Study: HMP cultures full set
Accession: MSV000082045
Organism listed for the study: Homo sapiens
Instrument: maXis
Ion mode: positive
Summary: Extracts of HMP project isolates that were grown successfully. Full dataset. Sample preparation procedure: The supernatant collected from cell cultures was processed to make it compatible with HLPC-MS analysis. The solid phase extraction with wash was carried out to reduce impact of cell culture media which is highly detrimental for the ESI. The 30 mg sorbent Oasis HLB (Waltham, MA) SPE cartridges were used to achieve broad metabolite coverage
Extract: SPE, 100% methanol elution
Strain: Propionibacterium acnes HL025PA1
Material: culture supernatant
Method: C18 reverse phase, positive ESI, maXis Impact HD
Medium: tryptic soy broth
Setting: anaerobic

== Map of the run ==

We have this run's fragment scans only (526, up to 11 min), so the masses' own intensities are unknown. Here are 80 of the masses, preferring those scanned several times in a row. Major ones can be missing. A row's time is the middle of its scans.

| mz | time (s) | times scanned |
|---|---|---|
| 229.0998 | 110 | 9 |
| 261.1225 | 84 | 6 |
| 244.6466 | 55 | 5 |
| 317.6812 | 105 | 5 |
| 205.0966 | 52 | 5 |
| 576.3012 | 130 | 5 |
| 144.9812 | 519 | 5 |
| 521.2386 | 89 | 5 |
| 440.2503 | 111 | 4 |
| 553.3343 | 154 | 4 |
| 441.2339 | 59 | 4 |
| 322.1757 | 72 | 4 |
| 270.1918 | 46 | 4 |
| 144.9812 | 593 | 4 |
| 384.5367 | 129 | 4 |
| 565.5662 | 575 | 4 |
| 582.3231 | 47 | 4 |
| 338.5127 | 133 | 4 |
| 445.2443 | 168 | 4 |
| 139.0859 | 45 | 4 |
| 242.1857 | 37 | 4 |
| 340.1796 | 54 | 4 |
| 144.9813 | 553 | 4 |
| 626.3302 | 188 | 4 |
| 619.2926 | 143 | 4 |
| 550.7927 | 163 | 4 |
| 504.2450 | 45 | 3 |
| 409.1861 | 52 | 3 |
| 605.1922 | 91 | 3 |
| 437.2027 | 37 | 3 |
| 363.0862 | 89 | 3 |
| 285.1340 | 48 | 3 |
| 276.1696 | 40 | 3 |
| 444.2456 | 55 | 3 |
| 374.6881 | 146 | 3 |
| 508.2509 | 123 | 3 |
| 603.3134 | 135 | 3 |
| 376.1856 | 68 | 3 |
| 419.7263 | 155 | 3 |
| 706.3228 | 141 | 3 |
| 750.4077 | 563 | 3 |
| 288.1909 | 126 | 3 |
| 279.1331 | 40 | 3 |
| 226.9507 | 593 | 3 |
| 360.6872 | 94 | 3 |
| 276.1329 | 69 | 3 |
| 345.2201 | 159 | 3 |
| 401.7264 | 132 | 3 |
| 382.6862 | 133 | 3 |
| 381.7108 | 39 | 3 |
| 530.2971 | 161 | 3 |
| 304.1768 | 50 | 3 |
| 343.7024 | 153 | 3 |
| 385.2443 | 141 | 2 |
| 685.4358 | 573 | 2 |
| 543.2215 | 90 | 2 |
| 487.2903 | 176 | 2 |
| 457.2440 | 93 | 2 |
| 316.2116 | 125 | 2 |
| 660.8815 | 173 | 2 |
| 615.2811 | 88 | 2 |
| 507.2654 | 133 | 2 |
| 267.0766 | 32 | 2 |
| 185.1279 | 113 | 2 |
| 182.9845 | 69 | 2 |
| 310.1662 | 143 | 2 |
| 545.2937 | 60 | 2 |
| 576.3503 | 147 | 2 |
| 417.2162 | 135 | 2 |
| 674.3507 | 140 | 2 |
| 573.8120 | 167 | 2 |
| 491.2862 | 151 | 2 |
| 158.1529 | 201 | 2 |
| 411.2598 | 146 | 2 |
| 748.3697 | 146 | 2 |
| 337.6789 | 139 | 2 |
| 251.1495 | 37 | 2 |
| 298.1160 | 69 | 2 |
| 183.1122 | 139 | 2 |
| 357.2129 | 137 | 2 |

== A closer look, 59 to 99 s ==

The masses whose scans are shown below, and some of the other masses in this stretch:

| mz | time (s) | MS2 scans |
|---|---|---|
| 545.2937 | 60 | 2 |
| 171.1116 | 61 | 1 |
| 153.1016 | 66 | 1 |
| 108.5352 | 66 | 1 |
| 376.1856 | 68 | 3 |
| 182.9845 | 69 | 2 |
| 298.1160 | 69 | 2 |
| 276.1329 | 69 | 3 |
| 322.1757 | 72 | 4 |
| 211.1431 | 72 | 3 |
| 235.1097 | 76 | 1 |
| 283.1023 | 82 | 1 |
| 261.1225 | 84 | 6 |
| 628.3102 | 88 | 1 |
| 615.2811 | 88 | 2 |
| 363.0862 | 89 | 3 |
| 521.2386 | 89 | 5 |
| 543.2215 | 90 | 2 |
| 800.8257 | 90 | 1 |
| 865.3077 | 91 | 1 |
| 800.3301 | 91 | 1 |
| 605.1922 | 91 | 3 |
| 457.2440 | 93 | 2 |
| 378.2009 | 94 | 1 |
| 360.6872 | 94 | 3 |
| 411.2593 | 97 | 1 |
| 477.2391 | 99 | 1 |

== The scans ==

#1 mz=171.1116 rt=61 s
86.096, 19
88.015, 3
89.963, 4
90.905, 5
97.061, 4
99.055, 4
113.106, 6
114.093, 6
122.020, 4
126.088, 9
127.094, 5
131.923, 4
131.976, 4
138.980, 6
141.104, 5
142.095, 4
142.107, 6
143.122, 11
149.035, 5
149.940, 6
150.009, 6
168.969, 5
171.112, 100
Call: The ion is C8H15N2O2+. A better scan would help confirm this.

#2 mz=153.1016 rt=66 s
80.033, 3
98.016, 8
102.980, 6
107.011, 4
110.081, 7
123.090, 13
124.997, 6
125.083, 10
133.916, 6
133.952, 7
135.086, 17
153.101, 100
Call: Ion formula probably C8H13N2O+. A better scan would help confirm this.

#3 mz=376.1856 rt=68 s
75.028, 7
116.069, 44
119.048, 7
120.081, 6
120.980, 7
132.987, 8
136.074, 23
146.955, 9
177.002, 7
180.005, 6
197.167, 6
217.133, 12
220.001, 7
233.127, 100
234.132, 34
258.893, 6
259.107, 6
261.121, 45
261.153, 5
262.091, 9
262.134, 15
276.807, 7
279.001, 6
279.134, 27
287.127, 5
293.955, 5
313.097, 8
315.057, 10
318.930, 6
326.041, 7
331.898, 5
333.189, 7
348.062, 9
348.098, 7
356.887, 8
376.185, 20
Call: Ion formula probably C19H26N3O5+.
Chance of each structure for C19H25N3O5 [M+H]+:
Pro-Tyr-Pro, O=C(NC(Cc1ccc(O)cc1)C(=O)N1CCCC1C(=O)O)C1CCCN1 (21%)
Tyr-Pro-Pro, NC(Cc1ccc(O)cc1)C(=O)N1CCCC1C(=O)N1CCCC1C(=O)O (8%)
something else (71%)
Fragment ions:
119.048 C8H7O+
120.081 C8H10N+
132.987 C2HN2O5+
217.133 C13H17N2O+
233.127 C13H17N2O2+
259.107 C14H15N2O3+
261.121 C14H17N2O3+
262.134 C17H16N3+
279.134 C14H19N2O4+ (loss of C5H7NO)
287.127 C17H19O4+ (loss of C2H7N3O)
376.185 precursor

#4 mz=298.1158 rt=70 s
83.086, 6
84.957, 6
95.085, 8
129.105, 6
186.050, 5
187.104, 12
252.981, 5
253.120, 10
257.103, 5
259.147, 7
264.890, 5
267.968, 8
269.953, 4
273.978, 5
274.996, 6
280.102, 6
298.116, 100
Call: The ion is C14H17N3NaO3+. This ion alone may not settle the call.

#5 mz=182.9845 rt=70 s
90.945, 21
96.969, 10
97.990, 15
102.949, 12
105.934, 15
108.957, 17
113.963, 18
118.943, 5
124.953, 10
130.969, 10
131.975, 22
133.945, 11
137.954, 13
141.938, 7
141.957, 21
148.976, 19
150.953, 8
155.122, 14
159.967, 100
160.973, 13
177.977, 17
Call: Likely inorganic or metal-containing ion. A better scan would help confirm this.

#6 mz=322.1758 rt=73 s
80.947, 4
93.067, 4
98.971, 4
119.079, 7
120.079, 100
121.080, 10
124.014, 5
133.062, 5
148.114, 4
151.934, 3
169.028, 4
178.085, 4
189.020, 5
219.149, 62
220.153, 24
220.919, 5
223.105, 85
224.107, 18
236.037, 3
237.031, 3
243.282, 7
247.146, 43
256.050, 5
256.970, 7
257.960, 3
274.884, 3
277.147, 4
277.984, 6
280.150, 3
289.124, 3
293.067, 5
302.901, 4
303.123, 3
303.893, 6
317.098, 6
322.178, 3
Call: The ion is C16H24N3O4+. A better scan would help confirm this.

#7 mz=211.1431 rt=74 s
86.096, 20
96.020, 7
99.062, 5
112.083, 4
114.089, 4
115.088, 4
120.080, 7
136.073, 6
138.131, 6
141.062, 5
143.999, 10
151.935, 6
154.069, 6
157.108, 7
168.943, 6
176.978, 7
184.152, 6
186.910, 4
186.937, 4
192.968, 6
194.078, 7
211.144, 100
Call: The ion is C11H19N2O2+. A better scan would help confirm this.

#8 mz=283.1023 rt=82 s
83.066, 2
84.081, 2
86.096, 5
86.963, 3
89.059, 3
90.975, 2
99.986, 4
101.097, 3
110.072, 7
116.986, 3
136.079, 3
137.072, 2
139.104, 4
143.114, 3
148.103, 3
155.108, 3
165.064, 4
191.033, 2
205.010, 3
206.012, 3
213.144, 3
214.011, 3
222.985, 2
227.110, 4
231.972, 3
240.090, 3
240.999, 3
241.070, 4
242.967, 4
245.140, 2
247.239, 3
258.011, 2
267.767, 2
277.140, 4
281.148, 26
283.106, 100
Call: Low-mass fragments fit 89.059 C4H9O2+, 86.096 C5H12N+, 84.081 C5H10N+. Often a marker: 86.096 (leucine or isoleucine immonium); isomers are possible. No confident formula. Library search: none.

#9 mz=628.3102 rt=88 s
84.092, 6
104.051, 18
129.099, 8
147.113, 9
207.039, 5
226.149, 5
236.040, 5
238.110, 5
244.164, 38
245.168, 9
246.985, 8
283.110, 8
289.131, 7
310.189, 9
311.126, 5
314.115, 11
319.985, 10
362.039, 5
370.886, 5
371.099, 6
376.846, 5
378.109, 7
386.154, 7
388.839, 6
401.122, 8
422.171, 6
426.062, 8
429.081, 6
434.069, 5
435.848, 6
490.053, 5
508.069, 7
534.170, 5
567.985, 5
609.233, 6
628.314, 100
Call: Ion C27H46N7O8S+, likely [M+H]+ of C27H45N7O8S; structure open. Likely class: Polypeptides. A better scan would help confirm this.
Chance of each structure for C27H45N7O8S [M+H]+:
CSCCC(NC(=O)C(C)NC(=O)C1CCC(=O)N1)C(=O)NC(C)C(=O)N1CCCC1C(=O)NC(CCCCN)C(=O)O (in silico) (16%)
something else (84%)
Fragment ions:
104.051 C4H10NS+
147.113 C6H15N2O2+
244.164 C11H22N3O3+
362.039 C10H12N5O8S+
386.154 C16H24N3O8+
429.081 C14H17N6O8S+
628.314 precursor

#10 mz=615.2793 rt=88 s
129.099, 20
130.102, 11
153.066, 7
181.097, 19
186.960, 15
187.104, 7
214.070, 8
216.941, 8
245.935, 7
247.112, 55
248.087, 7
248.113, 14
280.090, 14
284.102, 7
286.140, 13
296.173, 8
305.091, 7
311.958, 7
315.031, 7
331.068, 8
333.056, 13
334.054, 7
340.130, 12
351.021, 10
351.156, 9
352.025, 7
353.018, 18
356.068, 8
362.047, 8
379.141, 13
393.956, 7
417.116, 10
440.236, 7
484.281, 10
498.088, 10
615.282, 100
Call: Ion C26H43N6O9S+, likely [M+H]+ of C26H42N6O9S; structure open. Likely class: Polypeptides. A better scan would help confirm this.
Fragment ions:
153.066 C7H9N2O2+
181.097 C9H13N2O2+
248.087 C8H14N3O6+
286.140 C12H20N3O5+
351.021 C9H11N4O9S+
352.025 C15H12O8S+•
353.018 C14H11NO8S+•
417.116 C14H21N6O7S+
484.281 C24H42N3O5S+
615.282 precursor

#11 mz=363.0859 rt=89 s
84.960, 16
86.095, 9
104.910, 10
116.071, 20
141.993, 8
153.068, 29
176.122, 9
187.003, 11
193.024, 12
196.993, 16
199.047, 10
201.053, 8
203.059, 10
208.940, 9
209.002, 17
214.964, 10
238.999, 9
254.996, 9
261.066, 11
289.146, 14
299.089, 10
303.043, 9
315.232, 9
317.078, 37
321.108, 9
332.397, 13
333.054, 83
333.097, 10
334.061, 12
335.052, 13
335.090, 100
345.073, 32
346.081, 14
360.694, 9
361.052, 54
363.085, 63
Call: Ion formula probably C21H15O6+. Some main peaks are unassigned, so the spectrum may be mixed.

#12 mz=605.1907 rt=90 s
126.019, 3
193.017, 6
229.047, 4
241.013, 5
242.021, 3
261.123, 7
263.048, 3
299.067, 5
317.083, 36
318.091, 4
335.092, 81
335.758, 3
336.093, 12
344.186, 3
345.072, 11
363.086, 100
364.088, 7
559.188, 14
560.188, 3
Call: Ranked ion formulas (unconfirmed): C35H29N2O8+ 0.31. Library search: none.

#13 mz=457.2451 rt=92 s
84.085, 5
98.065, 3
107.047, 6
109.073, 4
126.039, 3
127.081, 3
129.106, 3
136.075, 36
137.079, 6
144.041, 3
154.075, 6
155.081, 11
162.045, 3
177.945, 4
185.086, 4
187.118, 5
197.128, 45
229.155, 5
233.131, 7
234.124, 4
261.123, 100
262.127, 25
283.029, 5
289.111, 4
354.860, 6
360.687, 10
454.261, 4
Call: [M+H]+ of C24H32N4O5; a weak lead is Mabetailiamide, CC(C)C1NC(=O)C2CCCN2C(=O)C(Cc2ccc(O)cc2)NC(=O)C2CCCN2C1=O or something close to it. Likely class: Carboxylic acids and derivatives.
Fragment ions:
136.075 C8H10NO+
155.081 C7H11N2O2+
187.118 C7H15N4O2+
197.128 C10H17N2O2+
229.155 C11H21N2O3+
233.131 C18H17+
261.123 C14H17N2O3+

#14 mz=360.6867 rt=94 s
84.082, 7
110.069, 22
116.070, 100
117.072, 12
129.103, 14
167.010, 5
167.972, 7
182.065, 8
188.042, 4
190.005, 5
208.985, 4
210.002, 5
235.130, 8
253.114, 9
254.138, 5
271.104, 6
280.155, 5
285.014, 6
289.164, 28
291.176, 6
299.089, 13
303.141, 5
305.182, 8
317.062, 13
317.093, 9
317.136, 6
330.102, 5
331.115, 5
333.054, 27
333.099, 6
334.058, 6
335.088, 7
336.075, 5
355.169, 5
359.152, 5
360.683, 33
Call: Low-mass fragments fit 116.070 C5H10NO2+, 84.082 C5H10N+. No confident formula. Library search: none.

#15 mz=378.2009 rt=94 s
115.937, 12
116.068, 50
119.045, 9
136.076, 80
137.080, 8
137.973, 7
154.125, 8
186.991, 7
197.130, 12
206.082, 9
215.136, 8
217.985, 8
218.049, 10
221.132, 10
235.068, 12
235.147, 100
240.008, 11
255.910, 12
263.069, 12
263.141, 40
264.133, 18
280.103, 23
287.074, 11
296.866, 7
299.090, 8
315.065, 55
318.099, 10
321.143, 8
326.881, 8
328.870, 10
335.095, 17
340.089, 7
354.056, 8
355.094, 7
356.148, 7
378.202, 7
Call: Ion formula probably C19H28N3O5+.
Fragment ions:
119.045 C3H7N2O3+
136.076 C8H10NO+
206.082 C11H12NO3+
221.132 C17H17+
235.147 C18H19+
263.141 C17H17N3+•
264.133 C13H18N3O3+
280.103 C13H16N2O5+•
321.143 C16H21N2O5+ (loss of C3H7N)
378.202 precursor

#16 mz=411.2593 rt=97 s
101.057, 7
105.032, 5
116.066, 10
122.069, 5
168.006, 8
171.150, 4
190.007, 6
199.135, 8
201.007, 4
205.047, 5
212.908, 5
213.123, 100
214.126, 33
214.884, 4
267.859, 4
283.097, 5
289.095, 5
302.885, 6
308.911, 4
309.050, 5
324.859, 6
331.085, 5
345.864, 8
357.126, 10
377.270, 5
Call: Ion C20H35N4O5+, likely [M+H]+ of C20H34N4O5; structure open. A better scan would help confirm this.
Chance of each structure for C20H34N4O5 [M+H]+:
CC(C)C(N)C(=O)NC(C(=O)N1CCCC1C(=O)N1CCCC1C(=O)O)C(C)C (28%)
something else (72%)
Fragment ions:
171.150 C9H19N2O+
213.123 C10H17N2O3+

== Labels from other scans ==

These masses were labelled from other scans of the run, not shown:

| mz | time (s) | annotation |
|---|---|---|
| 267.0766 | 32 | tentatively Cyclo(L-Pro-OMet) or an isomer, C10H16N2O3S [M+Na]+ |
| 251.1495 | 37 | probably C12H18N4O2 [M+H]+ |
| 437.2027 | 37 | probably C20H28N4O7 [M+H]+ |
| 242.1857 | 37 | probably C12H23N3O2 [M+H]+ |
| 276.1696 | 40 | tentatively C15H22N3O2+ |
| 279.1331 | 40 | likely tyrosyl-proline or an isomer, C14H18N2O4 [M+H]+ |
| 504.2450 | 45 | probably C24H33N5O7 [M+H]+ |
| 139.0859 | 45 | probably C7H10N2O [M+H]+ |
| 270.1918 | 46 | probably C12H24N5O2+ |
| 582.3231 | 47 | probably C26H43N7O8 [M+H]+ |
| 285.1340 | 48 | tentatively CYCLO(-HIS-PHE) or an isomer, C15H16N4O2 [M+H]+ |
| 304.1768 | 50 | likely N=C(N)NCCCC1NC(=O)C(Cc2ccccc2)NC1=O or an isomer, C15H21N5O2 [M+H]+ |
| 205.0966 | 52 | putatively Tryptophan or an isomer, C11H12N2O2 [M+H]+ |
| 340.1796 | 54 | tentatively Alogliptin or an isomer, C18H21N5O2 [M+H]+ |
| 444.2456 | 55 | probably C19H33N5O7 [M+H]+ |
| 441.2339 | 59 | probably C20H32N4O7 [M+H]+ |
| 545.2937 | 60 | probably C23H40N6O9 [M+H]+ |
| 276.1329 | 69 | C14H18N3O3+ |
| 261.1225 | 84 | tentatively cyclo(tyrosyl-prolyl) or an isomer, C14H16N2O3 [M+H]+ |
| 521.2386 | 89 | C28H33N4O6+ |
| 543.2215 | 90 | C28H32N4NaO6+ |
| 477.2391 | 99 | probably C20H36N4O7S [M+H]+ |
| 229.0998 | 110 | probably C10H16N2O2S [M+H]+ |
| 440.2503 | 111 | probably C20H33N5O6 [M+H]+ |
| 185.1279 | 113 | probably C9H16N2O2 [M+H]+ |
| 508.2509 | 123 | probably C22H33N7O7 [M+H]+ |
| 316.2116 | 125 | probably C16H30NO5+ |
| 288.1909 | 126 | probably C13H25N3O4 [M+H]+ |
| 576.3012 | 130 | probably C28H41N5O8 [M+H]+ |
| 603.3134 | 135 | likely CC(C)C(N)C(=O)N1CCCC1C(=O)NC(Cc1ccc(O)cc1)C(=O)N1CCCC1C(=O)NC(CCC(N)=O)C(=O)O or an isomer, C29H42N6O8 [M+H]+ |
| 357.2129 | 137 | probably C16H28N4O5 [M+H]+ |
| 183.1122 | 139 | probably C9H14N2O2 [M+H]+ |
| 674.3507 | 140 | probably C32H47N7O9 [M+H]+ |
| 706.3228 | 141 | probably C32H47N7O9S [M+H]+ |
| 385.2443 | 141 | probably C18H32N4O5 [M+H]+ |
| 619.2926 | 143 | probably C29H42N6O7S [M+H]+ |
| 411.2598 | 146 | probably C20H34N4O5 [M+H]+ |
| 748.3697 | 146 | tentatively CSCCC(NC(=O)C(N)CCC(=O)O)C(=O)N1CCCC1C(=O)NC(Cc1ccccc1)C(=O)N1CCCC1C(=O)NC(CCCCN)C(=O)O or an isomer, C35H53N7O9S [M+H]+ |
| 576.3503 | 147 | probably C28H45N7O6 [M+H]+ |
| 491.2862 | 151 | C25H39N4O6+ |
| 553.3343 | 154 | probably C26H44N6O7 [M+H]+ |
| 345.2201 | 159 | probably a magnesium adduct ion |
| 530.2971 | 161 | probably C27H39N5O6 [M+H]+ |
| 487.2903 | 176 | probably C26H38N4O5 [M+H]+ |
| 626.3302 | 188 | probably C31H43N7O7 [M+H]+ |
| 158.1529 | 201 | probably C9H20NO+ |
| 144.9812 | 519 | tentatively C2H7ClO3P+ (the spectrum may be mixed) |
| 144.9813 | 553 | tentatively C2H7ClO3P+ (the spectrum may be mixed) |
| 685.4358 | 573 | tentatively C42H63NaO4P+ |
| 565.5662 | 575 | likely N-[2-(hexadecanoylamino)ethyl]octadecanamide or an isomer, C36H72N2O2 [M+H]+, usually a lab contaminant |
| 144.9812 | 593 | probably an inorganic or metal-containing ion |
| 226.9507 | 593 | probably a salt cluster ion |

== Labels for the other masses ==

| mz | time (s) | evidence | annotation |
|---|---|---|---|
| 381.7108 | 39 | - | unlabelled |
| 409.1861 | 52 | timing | probably [2M+H]+ of the molecule that gives 205.0966 (putatively Tryptophan or an isomer) |
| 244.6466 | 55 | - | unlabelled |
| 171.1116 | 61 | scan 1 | probably C8H15N2O2+ |
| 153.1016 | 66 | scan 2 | tentatively C8H13N2O+ |
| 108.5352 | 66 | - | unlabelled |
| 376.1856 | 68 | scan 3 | tentatively C19H26N3O5+ |
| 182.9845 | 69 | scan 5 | probably an inorganic or metal-containing ion |
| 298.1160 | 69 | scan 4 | probably C14H17N3NaO3+ |
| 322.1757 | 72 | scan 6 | probably C16H24N3O4+ |
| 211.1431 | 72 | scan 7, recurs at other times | probably C11H19N2O2+ (perhaps background, or a peak's tail) |
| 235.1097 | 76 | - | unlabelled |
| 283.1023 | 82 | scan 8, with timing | probably [M+Na]+ of the molecule that gives 261.1225 (tentatively cyclo(tyrosyl-prolyl) or an isomer) |
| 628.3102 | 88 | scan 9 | probably C27H45N7O8S [M+H]+ |
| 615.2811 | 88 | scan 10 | probably C26H42N6O9S [M+H]+ |
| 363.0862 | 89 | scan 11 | tentatively C21H15O6+ (the spectrum may be mixed) |
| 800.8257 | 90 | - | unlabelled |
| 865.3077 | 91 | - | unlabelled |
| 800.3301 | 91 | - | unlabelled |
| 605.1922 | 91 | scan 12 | unlabelled |
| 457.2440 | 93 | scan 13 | tentatively Mabetailiamide or an isomer, C24H32N4O5 [M+H]+ |
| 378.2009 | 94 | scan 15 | tentatively C19H28N3O5+ |
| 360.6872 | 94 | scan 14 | unlabelled |
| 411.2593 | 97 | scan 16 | probably C20H34N4O5 [M+H]+ |
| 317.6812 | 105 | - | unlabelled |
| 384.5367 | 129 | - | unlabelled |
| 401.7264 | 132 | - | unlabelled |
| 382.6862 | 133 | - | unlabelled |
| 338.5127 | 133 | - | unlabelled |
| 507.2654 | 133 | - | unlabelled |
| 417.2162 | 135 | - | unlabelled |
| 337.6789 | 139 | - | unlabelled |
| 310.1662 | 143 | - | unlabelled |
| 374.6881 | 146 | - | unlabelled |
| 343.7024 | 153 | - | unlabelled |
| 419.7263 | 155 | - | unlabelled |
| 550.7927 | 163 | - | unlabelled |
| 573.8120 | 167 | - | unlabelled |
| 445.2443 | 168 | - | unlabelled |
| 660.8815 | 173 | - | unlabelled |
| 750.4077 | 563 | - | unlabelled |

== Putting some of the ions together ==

- At 52 s, 2 masses probably come from one molecule, putatively Tryptophan or an isomer (C11H12N2O2): 205.0966 [M+H]+ and 409.1861 [2M+H]+.
- At 84 s, 2 masses probably come from one molecule, tentatively cyclo(tyrosyl-prolyl) or an isomer (C14H16N2O3): 261.1225 [M+H]+ and 283.1023 [M+Na]+.